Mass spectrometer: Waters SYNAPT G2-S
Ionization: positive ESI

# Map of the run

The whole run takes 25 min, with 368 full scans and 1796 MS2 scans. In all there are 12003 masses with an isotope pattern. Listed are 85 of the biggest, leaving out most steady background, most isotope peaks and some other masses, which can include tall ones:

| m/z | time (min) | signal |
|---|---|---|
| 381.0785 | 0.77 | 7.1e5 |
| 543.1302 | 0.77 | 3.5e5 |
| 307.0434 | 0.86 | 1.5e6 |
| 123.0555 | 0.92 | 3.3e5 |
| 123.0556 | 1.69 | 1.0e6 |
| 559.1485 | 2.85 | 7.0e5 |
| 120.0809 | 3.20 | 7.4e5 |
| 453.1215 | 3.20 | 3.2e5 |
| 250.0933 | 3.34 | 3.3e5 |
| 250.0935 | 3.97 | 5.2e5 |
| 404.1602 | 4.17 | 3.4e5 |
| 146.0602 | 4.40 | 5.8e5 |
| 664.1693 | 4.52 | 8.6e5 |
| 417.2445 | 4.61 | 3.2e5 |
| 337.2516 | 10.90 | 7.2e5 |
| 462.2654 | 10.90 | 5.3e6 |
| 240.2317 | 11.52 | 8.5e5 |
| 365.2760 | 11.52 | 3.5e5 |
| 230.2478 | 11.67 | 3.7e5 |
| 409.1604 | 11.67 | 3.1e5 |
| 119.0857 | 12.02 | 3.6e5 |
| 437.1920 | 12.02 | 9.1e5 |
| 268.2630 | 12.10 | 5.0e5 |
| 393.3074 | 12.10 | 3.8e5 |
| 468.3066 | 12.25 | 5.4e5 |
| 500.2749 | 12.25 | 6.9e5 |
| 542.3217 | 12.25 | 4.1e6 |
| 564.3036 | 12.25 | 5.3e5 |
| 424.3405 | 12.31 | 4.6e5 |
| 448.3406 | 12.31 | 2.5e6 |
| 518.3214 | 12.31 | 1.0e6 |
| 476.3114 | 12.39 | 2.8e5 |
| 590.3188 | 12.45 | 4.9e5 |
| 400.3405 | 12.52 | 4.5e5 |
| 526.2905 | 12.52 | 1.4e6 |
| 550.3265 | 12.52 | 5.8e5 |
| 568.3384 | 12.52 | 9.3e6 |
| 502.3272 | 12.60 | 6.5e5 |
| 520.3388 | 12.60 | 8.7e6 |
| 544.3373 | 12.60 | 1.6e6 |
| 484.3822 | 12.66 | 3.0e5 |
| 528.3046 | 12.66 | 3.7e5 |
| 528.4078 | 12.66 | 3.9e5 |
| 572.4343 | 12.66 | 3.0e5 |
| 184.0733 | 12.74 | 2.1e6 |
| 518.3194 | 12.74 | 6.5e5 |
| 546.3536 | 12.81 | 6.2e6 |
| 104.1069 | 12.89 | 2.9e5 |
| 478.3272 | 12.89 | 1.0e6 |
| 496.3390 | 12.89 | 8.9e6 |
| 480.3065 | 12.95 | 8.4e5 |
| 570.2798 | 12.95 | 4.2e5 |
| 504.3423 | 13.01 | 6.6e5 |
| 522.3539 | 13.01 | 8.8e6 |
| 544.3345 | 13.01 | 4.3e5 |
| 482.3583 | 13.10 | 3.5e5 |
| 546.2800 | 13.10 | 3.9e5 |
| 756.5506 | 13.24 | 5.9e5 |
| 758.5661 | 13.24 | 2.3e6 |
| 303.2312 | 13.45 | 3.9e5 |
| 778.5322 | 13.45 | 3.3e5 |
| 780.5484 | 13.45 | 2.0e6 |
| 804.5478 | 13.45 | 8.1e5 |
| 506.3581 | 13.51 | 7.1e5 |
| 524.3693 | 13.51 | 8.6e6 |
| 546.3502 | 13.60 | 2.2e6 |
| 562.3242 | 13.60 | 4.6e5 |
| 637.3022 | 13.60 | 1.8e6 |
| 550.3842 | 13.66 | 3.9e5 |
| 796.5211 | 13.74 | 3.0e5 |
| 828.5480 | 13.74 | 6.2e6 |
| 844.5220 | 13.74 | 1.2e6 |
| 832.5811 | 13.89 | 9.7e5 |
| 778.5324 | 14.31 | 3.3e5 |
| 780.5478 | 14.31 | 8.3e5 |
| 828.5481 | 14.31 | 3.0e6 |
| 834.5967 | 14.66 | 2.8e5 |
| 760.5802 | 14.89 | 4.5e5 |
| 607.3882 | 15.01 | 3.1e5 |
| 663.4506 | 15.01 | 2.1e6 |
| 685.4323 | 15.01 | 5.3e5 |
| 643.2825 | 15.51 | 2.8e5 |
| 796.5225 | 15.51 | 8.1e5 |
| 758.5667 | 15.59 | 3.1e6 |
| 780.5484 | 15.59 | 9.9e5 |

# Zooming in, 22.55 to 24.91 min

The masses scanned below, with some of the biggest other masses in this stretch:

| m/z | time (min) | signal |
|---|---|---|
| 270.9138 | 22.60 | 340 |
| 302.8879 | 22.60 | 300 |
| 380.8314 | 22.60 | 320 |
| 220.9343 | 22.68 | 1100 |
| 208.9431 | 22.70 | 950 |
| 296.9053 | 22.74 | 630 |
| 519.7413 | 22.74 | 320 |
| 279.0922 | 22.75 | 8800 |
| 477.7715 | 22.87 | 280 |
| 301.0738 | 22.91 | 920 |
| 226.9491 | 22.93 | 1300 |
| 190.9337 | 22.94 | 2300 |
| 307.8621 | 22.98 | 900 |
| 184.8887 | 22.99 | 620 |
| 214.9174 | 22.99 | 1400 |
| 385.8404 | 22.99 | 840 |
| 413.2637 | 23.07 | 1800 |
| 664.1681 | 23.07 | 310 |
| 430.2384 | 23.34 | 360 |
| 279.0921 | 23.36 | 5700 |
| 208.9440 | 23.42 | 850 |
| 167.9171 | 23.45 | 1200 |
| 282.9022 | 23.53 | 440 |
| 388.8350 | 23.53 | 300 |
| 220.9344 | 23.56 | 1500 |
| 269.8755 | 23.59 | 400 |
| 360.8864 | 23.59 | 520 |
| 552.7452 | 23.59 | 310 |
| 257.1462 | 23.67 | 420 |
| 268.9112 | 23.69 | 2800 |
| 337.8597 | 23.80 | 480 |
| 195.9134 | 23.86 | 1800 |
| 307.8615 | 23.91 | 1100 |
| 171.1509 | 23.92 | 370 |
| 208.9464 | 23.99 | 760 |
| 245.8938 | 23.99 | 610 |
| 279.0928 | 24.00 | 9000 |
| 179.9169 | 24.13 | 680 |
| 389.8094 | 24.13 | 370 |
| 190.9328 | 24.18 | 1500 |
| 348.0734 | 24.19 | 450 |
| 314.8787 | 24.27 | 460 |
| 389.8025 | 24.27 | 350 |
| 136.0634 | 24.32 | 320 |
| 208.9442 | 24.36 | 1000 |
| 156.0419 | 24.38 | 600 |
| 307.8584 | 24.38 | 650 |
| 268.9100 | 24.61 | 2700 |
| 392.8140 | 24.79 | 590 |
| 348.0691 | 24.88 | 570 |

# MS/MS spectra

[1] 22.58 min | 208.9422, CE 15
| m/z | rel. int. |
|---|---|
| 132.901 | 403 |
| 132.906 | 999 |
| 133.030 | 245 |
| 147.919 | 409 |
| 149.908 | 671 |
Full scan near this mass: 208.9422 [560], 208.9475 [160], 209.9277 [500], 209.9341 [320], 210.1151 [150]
Reads as inorganic or metal-containing ion. The spectrum may be mixed.

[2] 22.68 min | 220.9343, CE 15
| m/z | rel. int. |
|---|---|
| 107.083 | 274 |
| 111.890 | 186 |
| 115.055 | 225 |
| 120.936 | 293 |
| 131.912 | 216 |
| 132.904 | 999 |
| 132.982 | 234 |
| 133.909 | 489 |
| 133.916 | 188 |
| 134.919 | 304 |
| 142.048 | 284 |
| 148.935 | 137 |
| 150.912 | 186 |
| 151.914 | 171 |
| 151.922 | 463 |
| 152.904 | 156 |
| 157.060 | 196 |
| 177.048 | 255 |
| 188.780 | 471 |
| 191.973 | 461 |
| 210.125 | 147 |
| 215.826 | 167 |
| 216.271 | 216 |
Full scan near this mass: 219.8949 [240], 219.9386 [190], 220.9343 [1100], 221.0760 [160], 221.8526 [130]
Unknown. The spectrum may be mixed.

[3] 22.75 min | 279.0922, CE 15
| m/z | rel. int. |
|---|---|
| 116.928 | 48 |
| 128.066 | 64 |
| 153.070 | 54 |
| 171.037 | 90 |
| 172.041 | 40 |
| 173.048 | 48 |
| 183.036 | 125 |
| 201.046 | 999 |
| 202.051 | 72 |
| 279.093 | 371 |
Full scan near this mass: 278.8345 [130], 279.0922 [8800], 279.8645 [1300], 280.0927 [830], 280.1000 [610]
Tentatively Triphenylphosphine oxide, O=P(c1ccccc1)(c1ccccc1)c1ccccc1 (C18H15OP, [M+H]+). Class: Benzene and substituted derivatives. A better scan would help confirm this.
Assigned peaks: 201.046 C12H10OP+; 279.093 C18H16OP+ (precursor)
Structure candidates for C18H15OP [M+H]+, most likely first: Triphenylphosphine oxide, O=P(c1ccccc1)(c1ccccc1)c1ccccc1 0.67; other 0.33

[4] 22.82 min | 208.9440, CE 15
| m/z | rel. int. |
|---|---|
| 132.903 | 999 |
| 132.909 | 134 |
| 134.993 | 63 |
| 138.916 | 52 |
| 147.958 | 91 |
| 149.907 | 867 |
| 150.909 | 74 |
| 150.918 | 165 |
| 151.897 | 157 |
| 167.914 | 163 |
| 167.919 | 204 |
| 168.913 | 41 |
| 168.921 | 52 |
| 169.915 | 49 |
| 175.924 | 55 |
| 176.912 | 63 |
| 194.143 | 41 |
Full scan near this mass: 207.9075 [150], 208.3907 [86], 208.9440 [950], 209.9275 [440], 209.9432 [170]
Reads as inorganic or metal-containing ion.

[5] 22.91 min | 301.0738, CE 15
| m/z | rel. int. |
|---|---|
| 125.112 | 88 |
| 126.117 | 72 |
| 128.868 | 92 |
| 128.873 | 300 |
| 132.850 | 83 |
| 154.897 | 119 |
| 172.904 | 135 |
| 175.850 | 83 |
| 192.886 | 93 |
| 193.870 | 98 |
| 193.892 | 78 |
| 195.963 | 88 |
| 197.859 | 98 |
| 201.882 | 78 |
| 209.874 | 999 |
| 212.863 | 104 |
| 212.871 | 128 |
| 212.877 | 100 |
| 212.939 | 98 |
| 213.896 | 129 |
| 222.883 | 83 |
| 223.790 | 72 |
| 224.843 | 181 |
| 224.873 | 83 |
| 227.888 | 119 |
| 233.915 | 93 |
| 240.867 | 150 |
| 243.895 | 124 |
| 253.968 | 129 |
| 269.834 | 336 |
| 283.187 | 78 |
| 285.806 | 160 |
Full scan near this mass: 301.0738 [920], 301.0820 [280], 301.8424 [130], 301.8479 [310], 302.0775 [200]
The ion is C18H15NaOP+. Another ion of the same compound would help confirm this. Some main peaks are unassigned, so the spectrum may be mixed. The spectrum may be mixed.

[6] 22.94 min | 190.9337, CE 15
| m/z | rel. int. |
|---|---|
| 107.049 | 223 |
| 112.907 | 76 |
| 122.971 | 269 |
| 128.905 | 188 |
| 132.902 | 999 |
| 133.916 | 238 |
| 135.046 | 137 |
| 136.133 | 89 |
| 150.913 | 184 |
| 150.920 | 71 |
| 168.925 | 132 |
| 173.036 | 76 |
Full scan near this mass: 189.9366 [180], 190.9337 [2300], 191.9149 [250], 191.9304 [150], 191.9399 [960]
Reads as inorganic or metal-containing ion. A better scan would help confirm this.

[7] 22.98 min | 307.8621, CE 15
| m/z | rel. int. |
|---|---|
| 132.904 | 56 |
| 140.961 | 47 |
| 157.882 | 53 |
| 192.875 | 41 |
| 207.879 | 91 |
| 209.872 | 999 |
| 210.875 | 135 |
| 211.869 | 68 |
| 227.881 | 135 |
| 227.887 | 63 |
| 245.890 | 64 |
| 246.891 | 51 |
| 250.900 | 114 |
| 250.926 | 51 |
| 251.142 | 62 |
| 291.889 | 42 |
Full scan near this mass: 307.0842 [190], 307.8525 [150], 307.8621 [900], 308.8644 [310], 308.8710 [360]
Reads as inorganic or metal-containing ion. The spectrum may be mixed.

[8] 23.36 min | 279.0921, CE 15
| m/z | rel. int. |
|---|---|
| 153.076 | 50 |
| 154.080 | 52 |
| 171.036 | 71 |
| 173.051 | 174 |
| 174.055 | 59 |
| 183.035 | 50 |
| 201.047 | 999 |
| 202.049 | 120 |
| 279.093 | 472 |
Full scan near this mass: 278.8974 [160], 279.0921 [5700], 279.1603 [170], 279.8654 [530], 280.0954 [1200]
Tentatively Triphenylphosphine oxide, O=P(c1ccccc1)(c1ccccc1)c1ccccc1 (C18H15OP, [M+H]+). A better scan would help confirm this.
Assigned peaks: 201.047 C12H10OP+; 279.093 C18H16OP+ (precursor)
Structure candidates for C18H15OP [M+H]+, most likely first: Triphenylphosphine oxide, O=P(c1ccccc1)(c1ccccc1)c1ccccc1 0.69; other 0.31

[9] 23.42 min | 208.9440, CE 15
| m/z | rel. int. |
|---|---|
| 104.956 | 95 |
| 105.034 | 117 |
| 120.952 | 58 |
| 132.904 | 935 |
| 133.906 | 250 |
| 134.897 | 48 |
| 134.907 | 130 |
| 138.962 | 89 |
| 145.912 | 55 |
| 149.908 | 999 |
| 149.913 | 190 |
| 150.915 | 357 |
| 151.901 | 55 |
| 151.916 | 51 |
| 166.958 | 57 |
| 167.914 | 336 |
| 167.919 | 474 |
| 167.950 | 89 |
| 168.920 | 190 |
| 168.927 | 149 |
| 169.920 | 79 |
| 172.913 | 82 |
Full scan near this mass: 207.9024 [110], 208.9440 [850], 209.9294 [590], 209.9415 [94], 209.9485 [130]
Reads as inorganic or metal-containing ion. The spectrum may be mixed.

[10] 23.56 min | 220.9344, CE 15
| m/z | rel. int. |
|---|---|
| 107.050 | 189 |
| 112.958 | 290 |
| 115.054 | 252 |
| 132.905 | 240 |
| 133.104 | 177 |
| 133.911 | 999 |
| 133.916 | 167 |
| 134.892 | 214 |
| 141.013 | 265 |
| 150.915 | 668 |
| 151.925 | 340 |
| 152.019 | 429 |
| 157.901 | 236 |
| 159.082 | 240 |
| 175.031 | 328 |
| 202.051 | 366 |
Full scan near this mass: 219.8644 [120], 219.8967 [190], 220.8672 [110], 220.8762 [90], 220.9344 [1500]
No confident match or formula.

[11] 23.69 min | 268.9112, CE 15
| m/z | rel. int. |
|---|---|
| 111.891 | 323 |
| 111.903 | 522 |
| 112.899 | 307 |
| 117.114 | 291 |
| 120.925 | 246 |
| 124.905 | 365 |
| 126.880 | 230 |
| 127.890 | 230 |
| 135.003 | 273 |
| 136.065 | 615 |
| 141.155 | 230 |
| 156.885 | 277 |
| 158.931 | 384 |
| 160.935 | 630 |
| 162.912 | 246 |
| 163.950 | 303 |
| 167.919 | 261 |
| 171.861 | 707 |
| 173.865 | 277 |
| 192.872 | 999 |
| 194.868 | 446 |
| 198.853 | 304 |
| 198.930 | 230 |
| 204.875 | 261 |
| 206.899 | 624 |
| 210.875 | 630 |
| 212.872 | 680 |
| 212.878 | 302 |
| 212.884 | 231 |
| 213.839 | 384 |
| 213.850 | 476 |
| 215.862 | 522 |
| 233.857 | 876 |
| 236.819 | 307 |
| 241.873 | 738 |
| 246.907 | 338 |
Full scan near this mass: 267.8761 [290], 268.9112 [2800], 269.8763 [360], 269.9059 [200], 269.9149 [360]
No confident match or formula.

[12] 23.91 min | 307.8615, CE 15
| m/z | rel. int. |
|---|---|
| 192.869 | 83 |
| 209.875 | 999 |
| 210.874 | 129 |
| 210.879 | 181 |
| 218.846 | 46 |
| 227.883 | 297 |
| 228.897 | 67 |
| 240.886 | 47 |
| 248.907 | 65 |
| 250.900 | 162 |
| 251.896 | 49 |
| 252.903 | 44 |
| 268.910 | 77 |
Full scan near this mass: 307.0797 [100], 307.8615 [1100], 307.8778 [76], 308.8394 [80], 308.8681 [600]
Reads as inorganic or metal-containing ion.

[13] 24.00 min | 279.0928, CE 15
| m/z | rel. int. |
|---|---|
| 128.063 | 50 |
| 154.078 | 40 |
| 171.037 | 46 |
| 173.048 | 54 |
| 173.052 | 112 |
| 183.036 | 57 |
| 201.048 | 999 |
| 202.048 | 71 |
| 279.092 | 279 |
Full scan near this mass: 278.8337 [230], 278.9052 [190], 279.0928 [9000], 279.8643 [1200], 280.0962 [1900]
Tentatively Triphenylphosphine oxide, O=P(c1ccccc1)(c1ccccc1)c1ccccc1 (C18H15OP, [M+H]+). Class: Benzene and substituted derivatives.
Assigned peaks: 201.048 C12H10OP+; 279.092 C18H16OP+ (precursor)
Structure candidates for C18H15OP [M+H]+, most likely first: Triphenylphosphine oxide, O=P(c1ccccc1)(c1ccccc1)c1ccccc1 0.69; other 0.31

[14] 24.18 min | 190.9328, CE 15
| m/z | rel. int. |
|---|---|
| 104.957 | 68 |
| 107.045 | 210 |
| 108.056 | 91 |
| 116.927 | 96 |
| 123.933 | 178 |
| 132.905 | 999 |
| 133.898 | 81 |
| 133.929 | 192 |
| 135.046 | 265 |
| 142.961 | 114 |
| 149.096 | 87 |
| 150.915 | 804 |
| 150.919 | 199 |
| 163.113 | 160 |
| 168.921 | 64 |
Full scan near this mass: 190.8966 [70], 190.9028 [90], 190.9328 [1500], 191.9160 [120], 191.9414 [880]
Reads as inorganic or metal-containing ion. A better scan would help confirm this.

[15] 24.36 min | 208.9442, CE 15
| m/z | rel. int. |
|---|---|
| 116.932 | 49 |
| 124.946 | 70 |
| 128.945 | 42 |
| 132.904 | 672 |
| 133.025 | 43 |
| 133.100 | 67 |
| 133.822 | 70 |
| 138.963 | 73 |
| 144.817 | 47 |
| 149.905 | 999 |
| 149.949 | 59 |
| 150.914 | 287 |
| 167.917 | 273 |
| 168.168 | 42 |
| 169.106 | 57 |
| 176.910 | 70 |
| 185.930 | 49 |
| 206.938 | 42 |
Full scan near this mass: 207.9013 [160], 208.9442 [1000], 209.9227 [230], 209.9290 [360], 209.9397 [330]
Reads as inorganic or metal-containing ion.

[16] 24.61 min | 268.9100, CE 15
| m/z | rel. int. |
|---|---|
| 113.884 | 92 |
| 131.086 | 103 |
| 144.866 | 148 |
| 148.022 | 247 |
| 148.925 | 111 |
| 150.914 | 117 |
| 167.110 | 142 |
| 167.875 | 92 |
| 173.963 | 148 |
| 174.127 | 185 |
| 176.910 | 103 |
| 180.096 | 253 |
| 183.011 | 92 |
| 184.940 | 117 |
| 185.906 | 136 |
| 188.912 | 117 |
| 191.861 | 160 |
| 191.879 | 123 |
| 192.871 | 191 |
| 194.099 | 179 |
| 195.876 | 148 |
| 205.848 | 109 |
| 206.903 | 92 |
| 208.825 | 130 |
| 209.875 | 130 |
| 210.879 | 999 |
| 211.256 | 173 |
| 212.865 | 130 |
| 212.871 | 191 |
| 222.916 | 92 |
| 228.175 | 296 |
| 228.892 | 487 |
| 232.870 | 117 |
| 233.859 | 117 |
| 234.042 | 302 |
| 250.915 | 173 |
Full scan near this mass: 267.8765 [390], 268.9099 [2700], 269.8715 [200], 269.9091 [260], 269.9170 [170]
No annotation.

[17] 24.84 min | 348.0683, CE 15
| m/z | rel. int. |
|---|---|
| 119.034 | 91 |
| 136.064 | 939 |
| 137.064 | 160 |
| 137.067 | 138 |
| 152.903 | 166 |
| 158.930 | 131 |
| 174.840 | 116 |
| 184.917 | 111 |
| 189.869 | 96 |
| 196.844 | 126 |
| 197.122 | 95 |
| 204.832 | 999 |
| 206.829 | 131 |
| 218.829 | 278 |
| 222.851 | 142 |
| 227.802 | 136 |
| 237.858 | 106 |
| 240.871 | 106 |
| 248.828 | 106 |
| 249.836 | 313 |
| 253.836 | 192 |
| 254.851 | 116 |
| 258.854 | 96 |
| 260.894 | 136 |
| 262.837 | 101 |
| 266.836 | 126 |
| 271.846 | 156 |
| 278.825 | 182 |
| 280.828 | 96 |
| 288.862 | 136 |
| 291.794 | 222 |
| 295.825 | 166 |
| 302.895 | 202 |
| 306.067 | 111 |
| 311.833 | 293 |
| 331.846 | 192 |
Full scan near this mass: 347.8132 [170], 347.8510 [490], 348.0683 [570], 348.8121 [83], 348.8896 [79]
Best ion formula, uncertain: C10H15N5O7P+. The call may need more than this one scan. Some main peaks are unassigned, so the spectrum may be mixed. The spectrum may be mixed.

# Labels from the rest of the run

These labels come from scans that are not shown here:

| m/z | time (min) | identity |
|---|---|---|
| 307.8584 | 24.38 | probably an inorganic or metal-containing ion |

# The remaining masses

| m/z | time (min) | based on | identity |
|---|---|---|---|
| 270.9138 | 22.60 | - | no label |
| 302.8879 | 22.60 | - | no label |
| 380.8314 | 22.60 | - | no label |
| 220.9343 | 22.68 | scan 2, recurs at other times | no label (perhaps background, or a peak's tail) |
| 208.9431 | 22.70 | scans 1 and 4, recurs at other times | probably an inorganic or metal-containing ion (perhaps background, or a peak's tail) |
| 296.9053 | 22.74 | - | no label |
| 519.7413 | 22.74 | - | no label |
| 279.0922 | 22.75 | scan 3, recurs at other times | tentatively Triphenylphosphine oxide, C18H15OP [M+H]+, usually a lab contaminant (perhaps background, or a peak's tail) |
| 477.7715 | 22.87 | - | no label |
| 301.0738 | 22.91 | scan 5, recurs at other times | probably C18H15NaOP+ (the spectrum may be mixed) (perhaps background, or a peak's tail) |
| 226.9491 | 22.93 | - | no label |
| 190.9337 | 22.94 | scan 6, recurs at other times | probably an inorganic or metal-containing ion (perhaps background, or a peak's tail) |
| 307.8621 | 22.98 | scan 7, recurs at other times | probably an inorganic or metal-containing ion (perhaps background, or a peak's tail) |
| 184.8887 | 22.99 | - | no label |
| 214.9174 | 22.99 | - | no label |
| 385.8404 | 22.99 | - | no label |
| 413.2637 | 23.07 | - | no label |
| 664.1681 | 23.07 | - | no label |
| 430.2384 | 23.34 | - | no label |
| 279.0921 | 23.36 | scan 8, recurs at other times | tentatively Triphenylphosphine oxide, C18H15OP [M+H]+, usually a lab contaminant (perhaps background, or a peak's tail) |
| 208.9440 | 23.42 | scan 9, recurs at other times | probably an inorganic or metal-containing ion (perhaps background, or a peak's tail) |
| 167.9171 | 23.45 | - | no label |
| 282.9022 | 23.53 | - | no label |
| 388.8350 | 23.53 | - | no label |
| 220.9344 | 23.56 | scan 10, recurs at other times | no label (perhaps background, or a peak's tail) |
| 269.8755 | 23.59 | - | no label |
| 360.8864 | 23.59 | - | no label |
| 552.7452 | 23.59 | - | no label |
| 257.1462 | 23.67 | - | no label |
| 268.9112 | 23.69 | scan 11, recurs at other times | no label (perhaps background, or a peak's tail) |
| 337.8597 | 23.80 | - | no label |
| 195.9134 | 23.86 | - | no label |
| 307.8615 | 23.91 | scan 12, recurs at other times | probably an inorganic or metal-containing ion (perhaps background, or a peak's tail) |
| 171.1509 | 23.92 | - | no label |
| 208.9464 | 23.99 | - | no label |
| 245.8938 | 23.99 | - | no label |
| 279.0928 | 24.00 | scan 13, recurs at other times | tentatively Triphenylphosphine oxide, C18H15OP [M+H]+, usually a lab contaminant (perhaps background, or a peak's tail) |
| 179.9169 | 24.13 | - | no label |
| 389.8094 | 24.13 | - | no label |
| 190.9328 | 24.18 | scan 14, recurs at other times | probably an inorganic or metal-containing ion (perhaps background, or a peak's tail) |
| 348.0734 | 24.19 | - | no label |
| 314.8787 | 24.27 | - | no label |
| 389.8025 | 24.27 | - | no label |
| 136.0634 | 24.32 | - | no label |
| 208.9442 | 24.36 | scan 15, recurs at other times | probably an inorganic or metal-containing ion (perhaps background, or a peak's tail) |
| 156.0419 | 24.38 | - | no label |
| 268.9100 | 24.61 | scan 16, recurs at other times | no label (perhaps background, or a peak's tail) |
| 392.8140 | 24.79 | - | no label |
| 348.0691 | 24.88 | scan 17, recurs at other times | tentatively C10H15N5O7P+ (the spectrum may be mixed) (perhaps background, or a peak's tail) |